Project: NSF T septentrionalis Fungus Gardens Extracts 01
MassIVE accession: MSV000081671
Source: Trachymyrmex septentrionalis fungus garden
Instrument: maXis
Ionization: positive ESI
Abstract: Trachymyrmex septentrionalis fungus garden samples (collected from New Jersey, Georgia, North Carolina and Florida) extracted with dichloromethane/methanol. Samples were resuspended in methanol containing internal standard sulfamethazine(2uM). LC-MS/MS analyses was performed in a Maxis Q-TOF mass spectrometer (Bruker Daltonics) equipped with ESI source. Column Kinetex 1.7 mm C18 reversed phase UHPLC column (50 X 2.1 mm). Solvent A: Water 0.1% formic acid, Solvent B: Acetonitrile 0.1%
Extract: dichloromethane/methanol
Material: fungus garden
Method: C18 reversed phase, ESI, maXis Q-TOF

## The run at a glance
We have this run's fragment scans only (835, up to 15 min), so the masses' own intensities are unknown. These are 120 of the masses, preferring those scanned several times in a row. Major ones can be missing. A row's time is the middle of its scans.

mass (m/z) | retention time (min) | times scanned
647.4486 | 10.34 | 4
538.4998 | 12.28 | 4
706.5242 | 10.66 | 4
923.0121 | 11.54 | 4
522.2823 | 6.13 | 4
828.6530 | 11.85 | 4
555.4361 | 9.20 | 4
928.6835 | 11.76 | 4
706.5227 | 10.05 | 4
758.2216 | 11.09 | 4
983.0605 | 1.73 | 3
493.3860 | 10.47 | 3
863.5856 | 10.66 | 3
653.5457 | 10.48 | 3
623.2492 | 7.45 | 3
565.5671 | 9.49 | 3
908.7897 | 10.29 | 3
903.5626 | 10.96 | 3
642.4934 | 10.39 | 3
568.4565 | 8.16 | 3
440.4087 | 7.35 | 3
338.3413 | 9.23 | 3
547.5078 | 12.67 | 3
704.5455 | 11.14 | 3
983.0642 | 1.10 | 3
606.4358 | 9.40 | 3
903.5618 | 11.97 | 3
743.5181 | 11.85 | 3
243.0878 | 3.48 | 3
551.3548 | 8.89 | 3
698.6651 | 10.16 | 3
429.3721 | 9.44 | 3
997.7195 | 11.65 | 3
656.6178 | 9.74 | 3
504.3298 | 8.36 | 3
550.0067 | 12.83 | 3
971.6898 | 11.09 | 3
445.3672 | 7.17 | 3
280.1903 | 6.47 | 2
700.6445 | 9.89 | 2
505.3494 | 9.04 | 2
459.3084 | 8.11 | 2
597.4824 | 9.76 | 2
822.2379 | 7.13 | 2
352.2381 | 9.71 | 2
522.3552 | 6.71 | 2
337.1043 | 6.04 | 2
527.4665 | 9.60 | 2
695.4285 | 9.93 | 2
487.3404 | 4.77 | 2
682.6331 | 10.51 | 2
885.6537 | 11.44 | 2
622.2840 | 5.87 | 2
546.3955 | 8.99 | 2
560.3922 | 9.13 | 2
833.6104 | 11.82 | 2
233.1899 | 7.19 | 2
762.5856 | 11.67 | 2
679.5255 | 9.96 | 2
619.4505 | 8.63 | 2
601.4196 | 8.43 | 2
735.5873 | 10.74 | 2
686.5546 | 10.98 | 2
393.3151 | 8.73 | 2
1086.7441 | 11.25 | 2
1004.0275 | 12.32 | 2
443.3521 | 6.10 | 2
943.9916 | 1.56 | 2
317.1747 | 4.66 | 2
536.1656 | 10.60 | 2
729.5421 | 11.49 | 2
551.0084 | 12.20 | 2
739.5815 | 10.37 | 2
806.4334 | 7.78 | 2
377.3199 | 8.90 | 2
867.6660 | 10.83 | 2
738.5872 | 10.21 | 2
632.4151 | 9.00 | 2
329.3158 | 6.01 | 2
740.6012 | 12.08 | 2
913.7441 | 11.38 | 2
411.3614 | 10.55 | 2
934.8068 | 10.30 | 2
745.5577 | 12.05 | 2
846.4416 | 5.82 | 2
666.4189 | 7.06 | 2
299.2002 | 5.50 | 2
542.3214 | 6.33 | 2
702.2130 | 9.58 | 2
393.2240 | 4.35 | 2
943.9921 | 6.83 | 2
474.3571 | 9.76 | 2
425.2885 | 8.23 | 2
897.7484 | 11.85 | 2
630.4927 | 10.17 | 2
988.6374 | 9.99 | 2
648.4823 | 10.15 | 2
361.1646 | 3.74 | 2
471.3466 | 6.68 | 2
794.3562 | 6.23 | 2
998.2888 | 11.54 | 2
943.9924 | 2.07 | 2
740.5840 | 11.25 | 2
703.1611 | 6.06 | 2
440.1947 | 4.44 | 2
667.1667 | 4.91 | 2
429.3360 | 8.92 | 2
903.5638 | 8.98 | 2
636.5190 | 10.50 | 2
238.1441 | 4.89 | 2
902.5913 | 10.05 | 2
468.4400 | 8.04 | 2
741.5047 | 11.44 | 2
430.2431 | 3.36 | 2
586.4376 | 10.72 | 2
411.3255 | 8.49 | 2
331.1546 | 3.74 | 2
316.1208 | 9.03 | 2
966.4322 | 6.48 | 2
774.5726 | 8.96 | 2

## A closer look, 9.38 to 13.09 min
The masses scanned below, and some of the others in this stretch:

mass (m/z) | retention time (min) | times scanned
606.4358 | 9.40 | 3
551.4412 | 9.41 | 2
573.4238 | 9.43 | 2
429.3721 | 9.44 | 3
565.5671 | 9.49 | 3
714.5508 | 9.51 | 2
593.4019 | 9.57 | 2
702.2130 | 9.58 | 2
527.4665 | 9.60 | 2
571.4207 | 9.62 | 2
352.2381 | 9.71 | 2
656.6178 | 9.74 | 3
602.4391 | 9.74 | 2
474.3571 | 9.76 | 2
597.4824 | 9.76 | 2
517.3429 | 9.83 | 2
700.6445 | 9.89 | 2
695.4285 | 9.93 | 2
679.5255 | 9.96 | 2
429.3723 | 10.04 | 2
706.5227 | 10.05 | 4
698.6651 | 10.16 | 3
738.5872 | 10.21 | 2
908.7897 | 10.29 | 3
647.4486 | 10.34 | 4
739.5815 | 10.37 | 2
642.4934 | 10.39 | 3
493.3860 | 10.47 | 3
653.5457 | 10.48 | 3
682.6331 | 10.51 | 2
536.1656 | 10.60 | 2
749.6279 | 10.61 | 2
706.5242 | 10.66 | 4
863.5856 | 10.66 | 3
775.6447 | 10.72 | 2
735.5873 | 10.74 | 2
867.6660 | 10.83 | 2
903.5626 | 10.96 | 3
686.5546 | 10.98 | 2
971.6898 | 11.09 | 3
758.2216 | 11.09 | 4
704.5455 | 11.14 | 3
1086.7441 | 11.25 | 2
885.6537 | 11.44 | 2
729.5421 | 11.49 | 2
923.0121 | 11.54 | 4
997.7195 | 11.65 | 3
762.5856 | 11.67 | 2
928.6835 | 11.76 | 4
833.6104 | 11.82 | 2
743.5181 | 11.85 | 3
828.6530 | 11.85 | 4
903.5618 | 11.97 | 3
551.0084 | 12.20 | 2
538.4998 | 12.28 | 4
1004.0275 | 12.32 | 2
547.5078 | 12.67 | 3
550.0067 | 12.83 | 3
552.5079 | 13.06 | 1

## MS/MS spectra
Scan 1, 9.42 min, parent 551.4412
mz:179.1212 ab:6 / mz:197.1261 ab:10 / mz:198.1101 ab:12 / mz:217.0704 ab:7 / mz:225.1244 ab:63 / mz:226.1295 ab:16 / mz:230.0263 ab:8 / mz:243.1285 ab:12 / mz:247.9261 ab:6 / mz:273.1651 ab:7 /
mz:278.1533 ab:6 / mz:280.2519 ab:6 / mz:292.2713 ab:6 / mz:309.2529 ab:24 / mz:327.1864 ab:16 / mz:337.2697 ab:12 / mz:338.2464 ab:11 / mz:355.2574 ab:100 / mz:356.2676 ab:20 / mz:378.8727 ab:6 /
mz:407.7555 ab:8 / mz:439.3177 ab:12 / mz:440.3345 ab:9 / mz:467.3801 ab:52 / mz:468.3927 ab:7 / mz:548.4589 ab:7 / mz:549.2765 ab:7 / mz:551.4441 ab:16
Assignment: Tentative composition C32H59N2O5+. This scan alone may not settle the call.

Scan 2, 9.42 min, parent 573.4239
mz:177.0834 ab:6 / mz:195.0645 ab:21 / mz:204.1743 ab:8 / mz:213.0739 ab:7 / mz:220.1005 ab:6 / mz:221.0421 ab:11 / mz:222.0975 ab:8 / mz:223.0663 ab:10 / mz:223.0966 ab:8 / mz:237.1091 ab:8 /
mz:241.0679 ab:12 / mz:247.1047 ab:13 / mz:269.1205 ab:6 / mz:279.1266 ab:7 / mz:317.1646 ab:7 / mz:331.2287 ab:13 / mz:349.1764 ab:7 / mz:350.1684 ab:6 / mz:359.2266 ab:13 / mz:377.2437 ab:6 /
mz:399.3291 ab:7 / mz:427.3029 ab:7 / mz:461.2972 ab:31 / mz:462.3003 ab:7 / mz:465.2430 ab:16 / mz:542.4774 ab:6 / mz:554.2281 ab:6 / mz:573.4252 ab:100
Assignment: Tentative composition C32H58N2NaO5+. This ion alone may not settle the call.

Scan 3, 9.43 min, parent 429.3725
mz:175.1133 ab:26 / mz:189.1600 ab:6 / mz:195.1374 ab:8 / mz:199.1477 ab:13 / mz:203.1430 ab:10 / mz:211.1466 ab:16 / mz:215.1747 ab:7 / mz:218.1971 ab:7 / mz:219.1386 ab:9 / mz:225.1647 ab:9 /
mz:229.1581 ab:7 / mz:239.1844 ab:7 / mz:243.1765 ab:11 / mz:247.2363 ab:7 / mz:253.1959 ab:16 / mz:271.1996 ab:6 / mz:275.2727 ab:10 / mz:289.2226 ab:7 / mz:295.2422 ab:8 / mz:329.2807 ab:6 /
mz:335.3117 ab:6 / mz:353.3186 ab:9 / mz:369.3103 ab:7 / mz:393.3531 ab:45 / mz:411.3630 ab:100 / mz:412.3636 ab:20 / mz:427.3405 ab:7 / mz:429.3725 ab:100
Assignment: C29H49O2+; most likely C29H48O2 as [M+H]+. No structure assigned. (p = 0.85). Likely class: Steroids and steroid derivatives.
Assigned peaks:
  m/z 195.1374 C12H19O2+
  m/z 199.1477 C15H19+
  m/z 203.1430 C14H19O+
  m/z 219.1386 C14H19O2+
  m/z 229.1581 C16H21O+
  m/z 275.2727 C20H35+
  m/z 353.3186 C26H41+ (C3H8O2 lost)
  m/z 393.3531 C29H45+ (2 H2O lost)
  m/z 411.3630 C29H47O+ (H2O lost)
  m/z 429.3725 C29H49O2+ precursor

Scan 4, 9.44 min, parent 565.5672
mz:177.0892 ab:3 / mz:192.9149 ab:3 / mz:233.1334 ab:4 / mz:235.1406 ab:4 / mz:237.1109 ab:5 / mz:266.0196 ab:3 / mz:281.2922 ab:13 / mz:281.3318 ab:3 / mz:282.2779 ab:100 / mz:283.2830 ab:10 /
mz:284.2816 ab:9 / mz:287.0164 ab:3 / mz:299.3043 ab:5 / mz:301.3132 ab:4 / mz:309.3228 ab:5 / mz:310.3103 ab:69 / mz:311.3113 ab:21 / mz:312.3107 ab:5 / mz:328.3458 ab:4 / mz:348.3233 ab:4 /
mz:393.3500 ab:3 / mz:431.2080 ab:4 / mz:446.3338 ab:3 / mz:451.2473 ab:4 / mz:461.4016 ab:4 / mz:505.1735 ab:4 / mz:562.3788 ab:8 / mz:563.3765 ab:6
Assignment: Tentative composition C36H73N2O2+. (p = 0.62).
Assigned peaks:
  m/z 282.2779 C18H36NO+
  m/z 299.3043 C18H39N2O+
  m/z 310.3103 C20H40NO+
Possible structures for C36H72N2O2 [M+H]+ (probability):
  N-[2-(hexadecanoylamino)ethyl]octadecanamide, CCCCCCCCCCCCCCCCCC(=O)NCCNC(=O)CCCCCCCCCCCCCCC 0.18
  N-[4-(hexadecanoylamino)butyl]hexadecanamide, CCCCCCCCCCCCCCCC(=O)NCCCCNC(=O)CCCCCCCCCCCCCCC 0.03
  not listed 0.79

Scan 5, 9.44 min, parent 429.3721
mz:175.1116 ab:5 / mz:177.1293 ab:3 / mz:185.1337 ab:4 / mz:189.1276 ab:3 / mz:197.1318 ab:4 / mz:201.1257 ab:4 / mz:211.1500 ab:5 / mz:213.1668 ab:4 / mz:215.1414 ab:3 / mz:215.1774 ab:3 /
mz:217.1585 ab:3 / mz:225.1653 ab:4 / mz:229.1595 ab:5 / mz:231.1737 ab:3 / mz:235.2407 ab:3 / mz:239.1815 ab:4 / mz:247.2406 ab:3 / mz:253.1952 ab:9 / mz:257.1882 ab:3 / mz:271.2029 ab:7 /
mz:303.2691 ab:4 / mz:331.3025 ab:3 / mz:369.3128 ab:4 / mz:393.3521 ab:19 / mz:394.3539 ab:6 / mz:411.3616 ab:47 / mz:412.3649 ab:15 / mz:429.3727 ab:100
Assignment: Composition C29H49O2+; not identified further. This scan alone may not settle the call. (p = 0.98).
Assigned peaks:
  m/z 175.1116 C12H15O+
  m/z 189.1276 C13H17O+
  m/z 197.1318 C15H17+
  m/z 217.1585 C15H21O+
  m/z 229.1595 C16H21O+
  m/z 231.1737 C16H23O+
  m/z 235.2407 C17H31+
  m/z 247.2406 C18H31+
  m/z 303.2691 C21H35O+
  m/z 393.3521 C29H45+ (2 H2O lost)
  m/z 411.3616 C29H47O+ (H2O lost)
  m/z 429.3727 C29H49O2+ precursor

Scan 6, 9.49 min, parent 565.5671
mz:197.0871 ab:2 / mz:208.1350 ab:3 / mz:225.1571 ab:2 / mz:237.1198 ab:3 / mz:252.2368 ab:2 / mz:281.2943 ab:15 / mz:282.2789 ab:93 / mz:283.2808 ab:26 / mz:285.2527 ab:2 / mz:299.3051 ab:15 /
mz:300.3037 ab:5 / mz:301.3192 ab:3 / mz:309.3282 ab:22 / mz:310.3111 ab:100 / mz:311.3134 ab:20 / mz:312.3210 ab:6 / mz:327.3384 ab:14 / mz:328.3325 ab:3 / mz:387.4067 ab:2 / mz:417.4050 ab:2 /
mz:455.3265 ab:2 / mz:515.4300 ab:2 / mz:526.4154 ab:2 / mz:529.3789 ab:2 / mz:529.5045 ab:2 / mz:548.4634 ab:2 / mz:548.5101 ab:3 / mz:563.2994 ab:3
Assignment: Likely N-[2-(hexadecanoylamino)ethyl]octadecanamide, CCCCCCCCCCCCCCCCCC(=O)NCCNC(=O)CCCCCCCCCCCCCCC or a close isomer (C36H72N2O2, [M+H]+). (p = 0.74). Likely class: Fatty Acyls. This scan alone may not settle the call.
Assigned peaks:
  m/z 281.2943 C18H37N2+
  m/z 282.2789 C18H36NO+
  m/z 299.3051 C18H39N2O+
  m/z 310.3111 C20H40NO+

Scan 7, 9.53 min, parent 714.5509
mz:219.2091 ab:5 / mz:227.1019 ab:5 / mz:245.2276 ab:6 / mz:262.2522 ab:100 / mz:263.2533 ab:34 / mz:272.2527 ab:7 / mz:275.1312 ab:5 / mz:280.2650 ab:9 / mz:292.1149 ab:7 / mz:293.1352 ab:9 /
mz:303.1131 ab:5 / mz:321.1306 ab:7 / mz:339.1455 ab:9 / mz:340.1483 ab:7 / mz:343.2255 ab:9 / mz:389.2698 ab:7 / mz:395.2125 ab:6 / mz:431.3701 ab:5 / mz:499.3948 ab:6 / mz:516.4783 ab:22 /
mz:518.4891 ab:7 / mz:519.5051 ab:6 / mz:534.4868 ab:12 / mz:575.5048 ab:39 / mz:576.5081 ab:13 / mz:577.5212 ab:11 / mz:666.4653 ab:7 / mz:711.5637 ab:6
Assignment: Likely the lipid HexCer 34:2;O3 (C40H75NO9, [M+H]+). (p = 0.74).
Assigned peaks:
  m/z 262.2522 C18H32N+
  m/z 343.2255 C22H31O3+
  m/z 389.2698 C24H37O4+
  m/z 516.4783 C34H62NO2+
  m/z 534.4868 C34H64NO3+
  m/z 575.5048 C37H67O4+
  m/z 577.5212 C37H69O4+

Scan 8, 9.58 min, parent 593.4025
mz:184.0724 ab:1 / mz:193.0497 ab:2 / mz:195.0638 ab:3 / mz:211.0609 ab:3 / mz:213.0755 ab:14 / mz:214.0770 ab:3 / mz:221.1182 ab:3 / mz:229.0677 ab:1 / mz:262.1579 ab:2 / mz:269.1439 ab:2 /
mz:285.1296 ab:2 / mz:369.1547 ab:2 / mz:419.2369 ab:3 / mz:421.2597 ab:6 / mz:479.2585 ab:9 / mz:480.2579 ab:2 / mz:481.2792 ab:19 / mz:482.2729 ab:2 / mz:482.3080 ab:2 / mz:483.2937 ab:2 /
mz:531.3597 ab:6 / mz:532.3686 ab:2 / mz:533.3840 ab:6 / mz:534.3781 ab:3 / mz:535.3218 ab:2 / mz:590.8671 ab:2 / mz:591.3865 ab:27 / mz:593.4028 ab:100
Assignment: Tentative composition C32H58NaO8+. This scan alone may not settle the call.

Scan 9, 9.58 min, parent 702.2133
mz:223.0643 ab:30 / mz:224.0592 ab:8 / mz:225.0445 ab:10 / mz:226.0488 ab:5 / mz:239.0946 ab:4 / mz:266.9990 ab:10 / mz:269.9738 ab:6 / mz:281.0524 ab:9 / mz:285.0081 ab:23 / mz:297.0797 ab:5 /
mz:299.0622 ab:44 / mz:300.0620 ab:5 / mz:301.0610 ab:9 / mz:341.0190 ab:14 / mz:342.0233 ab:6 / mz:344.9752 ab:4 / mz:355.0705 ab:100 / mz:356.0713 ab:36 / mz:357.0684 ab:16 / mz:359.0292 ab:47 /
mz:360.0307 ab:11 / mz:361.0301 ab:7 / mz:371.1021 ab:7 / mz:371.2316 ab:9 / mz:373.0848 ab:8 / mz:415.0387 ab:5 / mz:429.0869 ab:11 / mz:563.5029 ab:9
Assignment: Reads as siloxane background ion. (p = 0.95)

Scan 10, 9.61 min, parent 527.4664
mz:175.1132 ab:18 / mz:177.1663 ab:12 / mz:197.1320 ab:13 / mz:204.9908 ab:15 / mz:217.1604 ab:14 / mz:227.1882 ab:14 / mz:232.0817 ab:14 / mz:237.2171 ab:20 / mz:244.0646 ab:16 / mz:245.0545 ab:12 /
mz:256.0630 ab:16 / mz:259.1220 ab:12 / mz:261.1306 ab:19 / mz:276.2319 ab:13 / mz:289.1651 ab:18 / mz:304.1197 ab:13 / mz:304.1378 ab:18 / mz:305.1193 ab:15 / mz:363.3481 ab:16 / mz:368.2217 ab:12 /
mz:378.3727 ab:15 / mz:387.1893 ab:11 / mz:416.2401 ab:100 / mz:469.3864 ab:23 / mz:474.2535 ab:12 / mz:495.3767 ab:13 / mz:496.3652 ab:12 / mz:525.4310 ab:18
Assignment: Tentative composition C32H63O5+. This scan alone may not settle the call. Some main peaks are unassigned, so the spectrum may be mixed.

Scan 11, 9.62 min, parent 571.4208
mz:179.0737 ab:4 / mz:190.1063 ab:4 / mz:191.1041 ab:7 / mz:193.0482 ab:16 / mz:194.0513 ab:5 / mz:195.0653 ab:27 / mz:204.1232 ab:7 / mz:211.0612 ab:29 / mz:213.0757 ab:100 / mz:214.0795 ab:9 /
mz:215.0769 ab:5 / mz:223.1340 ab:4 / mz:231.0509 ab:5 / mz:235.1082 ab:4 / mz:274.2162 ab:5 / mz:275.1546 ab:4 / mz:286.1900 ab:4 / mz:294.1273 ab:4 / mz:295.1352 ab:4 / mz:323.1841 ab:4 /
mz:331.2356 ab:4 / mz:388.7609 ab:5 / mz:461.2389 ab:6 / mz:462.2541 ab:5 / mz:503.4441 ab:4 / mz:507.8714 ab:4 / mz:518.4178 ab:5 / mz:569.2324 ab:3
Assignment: Tentative composition C32H59O8+. This scan alone may not settle the call. (p = 0.78).
Assigned peaks:
  m/z 195.0653 C10H11O4+
  m/z 213.0757 C10H13O5+
  m/z 215.0769 C6H15O8+
Possible structures for C32H58O8 [M+H]+ (probability):
  tris(2-ethylhexyl) 2-acetyloxypropane-1,2,3-tricarboxylate, CCCCC(CC)COC(=O)CC(CC(=O)OCC(CC)CCCC)(OC(C)=O)C(=O)OCC(CC)CCCC 0.09
  CCCCOC(=O)C(CCCC)(CCCC)C(O)(C(=O)OCCCC)C(CCCC)(C(C)=O)C(=O)OCCCC 0.03
  not listed 0.88

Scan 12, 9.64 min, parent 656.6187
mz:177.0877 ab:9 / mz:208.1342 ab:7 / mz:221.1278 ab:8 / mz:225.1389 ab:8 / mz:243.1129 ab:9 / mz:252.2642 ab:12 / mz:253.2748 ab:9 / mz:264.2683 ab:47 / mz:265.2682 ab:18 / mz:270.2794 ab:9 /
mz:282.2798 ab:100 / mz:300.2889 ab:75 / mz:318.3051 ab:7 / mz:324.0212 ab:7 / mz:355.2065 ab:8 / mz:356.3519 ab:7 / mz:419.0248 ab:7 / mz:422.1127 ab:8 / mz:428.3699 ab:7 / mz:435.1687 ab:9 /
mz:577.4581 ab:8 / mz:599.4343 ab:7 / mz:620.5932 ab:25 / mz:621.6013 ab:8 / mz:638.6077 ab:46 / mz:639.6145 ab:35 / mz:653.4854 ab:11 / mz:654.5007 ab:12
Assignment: C40H82NO5+; most likely C40H81NO5 as [M+H]+. No structure assigned. (p = 0.85). Likely class: Sphingolipids.
Assigned peaks:
  m/z 264.2683 C18H34N+
  m/z 270.2794 C17H36NO+
  m/z 282.2798 C18H36NO+
  m/z 300.2889 C18H38NO2+
  m/z 356.3519 C22H46NO2+
  m/z 638.6077 C40H80NO4+ (H2O lost)

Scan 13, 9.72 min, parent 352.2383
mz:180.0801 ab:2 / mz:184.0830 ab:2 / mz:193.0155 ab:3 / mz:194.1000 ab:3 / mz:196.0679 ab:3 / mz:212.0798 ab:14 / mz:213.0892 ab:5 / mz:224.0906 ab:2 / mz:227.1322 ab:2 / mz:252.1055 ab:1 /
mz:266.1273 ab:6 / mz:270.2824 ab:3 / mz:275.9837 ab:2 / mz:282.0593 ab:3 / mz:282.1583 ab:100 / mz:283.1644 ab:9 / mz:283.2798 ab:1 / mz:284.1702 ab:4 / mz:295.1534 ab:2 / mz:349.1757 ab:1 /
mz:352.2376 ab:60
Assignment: Tentative composition C22H30N3O+. This scan alone may not settle the call.

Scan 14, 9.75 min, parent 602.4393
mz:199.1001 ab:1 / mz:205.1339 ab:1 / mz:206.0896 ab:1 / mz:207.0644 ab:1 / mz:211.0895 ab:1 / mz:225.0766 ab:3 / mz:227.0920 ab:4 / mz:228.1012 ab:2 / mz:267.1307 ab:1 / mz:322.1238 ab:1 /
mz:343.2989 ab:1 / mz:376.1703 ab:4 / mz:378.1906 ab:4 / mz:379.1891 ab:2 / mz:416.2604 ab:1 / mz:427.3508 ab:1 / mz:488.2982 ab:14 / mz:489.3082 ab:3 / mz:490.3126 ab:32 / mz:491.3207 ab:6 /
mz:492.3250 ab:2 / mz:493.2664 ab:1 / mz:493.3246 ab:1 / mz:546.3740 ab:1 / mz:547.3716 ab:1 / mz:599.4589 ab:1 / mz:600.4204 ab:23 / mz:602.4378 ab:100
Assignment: Tentative composition C34H61NNaO6+. This scan alone may not settle the call. (p = 0.80).
Assigned peaks:
  m/z 225.0766 C11H13O5+
  m/z 227.0920 C11H15O5+
  m/z 228.1012 C14H14NO2+
  m/z 488.2982 C26H43NNaO6+
  m/z 490.3126 C26H45NNaO6+
  m/z 491.3207 C26H46NNaO6+•
  m/z 602.4378 C34H61NNaO6+ precursor

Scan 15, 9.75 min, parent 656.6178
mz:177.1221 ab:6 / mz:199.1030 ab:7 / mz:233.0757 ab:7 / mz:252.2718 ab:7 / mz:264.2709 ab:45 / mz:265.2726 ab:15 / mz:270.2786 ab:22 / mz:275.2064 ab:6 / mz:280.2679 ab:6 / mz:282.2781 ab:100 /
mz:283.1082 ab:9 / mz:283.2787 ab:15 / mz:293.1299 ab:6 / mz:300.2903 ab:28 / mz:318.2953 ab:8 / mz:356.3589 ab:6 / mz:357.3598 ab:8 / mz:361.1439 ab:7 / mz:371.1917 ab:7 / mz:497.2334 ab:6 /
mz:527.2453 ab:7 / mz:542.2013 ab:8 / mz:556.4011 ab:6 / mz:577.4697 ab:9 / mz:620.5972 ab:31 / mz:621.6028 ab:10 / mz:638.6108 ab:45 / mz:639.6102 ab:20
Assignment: C40H82NO5+; most likely C40H81NO5 as [M+H]+. No structure assigned. (p = 0.93). Likely class: Sphingolipids.
Assigned peaks:
  m/z 270.2786 C17H36NO+
  m/z 282.2781 C18H36NO+
  m/z 300.2903 C18H38NO2+
  m/z 620.5972 C40H78NO3+ (2 H2O lost)

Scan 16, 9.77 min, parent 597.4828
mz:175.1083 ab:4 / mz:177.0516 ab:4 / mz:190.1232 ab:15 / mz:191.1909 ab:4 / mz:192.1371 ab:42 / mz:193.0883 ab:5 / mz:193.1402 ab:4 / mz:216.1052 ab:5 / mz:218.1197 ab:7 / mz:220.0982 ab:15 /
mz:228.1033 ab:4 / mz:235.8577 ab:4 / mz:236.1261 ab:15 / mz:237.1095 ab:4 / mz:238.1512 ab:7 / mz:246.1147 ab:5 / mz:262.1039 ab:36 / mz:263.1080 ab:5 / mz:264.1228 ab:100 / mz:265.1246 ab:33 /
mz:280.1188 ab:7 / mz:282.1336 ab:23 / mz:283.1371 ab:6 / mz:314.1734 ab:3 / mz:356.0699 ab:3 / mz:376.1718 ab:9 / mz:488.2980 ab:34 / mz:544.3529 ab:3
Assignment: Tentative composition C34H65N2O6+. This ion alone may not settle the call.

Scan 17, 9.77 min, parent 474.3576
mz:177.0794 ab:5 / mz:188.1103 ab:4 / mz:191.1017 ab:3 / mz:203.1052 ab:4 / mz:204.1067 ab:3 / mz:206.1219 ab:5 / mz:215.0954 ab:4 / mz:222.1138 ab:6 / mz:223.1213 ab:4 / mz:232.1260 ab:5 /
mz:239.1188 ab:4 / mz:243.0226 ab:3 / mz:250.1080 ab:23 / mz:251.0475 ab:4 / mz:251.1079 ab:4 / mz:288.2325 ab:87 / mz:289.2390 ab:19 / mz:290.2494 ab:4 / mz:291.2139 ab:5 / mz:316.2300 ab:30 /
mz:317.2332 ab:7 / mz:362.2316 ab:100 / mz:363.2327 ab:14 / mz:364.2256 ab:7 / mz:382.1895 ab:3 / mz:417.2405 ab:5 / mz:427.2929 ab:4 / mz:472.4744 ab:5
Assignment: Tentative composition C29H48NO4+. This scan alone may not settle the call. (p = 0.81).
Assigned peaks:
  m/z 250.1080 C13H16NO4+
  m/z 288.2325 C19H30NO+
  m/z 289.2390 C19H31NO+•
  m/z 362.2316 C21H32NO4+

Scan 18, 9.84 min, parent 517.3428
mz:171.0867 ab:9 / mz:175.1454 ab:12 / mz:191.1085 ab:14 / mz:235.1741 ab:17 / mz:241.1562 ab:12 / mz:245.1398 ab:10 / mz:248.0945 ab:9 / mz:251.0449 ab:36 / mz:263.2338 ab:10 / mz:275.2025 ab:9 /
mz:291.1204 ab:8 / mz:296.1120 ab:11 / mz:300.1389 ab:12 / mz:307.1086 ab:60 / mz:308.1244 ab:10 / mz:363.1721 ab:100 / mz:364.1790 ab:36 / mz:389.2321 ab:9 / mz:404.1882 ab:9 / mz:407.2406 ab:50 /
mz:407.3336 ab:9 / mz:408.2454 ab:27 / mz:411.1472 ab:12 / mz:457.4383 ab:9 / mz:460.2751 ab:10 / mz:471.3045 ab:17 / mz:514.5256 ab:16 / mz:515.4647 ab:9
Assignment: Composition C31H50O4P+; not identified further. This scan alone may not settle the call.

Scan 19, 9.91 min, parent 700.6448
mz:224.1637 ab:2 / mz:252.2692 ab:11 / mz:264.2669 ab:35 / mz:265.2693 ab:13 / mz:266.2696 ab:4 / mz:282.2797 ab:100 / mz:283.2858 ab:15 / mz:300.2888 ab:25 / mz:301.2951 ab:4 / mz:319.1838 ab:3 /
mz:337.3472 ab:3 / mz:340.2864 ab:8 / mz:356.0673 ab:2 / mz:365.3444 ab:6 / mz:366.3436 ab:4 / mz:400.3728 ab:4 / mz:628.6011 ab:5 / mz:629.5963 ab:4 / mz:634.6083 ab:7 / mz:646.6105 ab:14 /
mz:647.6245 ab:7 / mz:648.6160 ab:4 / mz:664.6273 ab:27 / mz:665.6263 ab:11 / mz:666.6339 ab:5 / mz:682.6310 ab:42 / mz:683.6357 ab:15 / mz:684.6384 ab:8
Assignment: C42H86NO6+; most likely C42H85NO6 as [M+H]+. No structure assigned. (p = 0.97). Likely class: Sphingolipids.
Assigned peaks:
  m/z 252.2692 C17H34N+
  m/z 282.2797 C18H36NO+
  m/z 300.2888 C18H38NO2+
  m/z 628.6011 C42H78NO2+
  m/z 646.6105 C42H80NO3+ (3 H2O lost)
  m/z 682.6310 C42H84NO5+ (H2O lost)

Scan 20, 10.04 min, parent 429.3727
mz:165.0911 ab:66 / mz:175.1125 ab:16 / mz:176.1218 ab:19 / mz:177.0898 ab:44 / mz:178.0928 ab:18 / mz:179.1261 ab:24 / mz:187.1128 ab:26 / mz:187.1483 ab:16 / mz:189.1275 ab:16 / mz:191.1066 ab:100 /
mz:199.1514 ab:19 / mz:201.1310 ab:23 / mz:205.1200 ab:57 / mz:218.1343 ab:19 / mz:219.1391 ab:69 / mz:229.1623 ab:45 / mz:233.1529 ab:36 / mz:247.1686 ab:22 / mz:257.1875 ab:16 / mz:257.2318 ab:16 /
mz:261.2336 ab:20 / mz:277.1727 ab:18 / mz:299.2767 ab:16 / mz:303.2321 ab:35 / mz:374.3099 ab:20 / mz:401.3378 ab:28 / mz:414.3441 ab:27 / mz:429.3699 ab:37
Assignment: Composition C29H49O2+; not identified further.

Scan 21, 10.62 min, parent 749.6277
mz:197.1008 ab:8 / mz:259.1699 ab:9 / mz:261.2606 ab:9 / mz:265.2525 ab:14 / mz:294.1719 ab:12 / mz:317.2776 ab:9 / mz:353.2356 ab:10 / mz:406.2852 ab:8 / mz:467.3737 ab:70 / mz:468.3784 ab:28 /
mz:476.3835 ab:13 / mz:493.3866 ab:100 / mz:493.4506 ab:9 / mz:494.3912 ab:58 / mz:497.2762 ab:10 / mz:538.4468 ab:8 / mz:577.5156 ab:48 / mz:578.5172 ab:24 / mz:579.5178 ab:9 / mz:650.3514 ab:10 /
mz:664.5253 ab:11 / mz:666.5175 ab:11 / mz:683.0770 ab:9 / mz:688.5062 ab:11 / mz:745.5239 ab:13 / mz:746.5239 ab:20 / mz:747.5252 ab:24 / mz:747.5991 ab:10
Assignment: Tentative composition C46H85O7+.

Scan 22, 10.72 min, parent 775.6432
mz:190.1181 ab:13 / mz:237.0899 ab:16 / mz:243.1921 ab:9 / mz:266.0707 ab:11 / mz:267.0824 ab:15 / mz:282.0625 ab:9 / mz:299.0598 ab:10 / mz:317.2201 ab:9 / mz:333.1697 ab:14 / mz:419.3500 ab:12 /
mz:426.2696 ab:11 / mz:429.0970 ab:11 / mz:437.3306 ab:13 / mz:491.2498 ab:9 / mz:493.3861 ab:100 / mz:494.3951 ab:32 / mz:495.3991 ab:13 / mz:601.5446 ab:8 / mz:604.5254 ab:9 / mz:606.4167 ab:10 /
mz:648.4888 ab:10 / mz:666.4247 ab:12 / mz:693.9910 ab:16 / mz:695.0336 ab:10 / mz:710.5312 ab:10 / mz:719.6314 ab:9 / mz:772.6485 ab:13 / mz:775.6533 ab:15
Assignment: Tentative composition C48H87O7+. (p = 0.57).
Assigned peaks:
  m/z 237.0899 C16H13O2+
  m/z 333.1697 C19H25O5+
  m/z 419.3500 C27H47O3+
  m/z 493.3861 C30H53O5+
  m/z 494.3951 C30H54O5+•

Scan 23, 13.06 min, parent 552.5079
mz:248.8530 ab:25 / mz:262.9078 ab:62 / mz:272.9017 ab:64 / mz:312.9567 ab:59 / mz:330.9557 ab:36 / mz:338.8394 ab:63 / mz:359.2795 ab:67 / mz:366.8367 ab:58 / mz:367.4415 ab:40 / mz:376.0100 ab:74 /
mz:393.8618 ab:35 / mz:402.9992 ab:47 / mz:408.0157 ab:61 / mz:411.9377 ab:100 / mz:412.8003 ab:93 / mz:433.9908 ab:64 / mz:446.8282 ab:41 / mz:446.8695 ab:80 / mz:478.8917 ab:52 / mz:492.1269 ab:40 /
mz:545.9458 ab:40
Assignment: Reads as inorganic or metal-containing ion. (p = 0.65)

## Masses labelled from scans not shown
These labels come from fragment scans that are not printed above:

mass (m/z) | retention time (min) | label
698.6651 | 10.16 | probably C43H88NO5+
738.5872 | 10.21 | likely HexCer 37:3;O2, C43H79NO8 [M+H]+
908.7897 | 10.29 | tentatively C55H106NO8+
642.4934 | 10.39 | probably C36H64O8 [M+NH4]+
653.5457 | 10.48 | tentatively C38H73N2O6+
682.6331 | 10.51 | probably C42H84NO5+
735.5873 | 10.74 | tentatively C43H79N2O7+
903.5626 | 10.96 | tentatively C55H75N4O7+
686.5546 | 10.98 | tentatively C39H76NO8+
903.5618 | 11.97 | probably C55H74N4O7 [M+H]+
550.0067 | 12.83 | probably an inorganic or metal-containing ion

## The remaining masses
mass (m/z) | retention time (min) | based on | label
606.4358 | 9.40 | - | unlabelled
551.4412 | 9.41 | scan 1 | tentatively C32H59N2O5+
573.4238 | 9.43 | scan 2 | tentatively C32H58N2NaO5+
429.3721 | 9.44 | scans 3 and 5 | probably C29H48O2 [M+H]+
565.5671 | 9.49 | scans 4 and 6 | likely N-[2-(hexadecanoylamino)ethyl]octadecanamide or an isomer, C36H72N2O2 [M+H]+, usually a lab contaminant
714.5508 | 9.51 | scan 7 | likely HexCer 34:2;O3, C40H75NO9 [M+H]+
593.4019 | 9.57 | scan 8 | tentatively C32H58NaO8+
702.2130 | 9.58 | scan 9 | probably a siloxane background ion
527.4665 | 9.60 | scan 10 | tentatively C32H63O5+ (the spectrum may be mixed)
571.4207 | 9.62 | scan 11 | tentatively C32H59O8+
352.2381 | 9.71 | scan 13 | tentatively C22H30N3O+
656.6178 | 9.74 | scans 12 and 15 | probably C40H81NO5 [M+H]+
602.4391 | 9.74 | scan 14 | tentatively C34H61NNaO6+
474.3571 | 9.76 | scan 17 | tentatively C29H48NO4+
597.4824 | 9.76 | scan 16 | tentatively C34H65N2O6+
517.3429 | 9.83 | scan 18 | probably C31H50O4P+
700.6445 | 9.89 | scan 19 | probably C42H85NO6 [M+H]+
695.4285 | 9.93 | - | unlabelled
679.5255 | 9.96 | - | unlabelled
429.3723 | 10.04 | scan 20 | probably C29H49O2+
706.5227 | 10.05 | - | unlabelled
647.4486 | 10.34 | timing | probably [M+Na]+ of the molecule that gives 642.4934 (C36H64O8)
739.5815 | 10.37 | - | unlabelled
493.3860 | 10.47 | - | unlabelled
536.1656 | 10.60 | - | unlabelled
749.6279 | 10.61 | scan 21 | tentatively C46H85O7+
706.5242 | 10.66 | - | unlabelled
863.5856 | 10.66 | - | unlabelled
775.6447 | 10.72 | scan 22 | tentatively C48H87O7+
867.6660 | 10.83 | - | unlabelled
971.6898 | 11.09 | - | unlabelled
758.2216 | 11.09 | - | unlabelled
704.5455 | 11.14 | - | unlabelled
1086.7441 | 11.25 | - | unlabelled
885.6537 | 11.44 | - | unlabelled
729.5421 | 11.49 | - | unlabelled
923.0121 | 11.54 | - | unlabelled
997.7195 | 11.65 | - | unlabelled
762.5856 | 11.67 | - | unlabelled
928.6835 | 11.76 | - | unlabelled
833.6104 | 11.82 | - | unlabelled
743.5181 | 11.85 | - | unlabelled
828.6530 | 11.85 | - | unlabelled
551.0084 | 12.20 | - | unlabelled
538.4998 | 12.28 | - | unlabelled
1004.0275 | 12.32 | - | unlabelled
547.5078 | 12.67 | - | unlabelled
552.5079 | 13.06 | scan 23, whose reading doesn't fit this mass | unlabelled

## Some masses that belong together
- At 10.39 min, 2 masses probably come from one molecule, C36H64O8: 642.4934 [M+NH4]+ and 647.4486 [M+Na]+.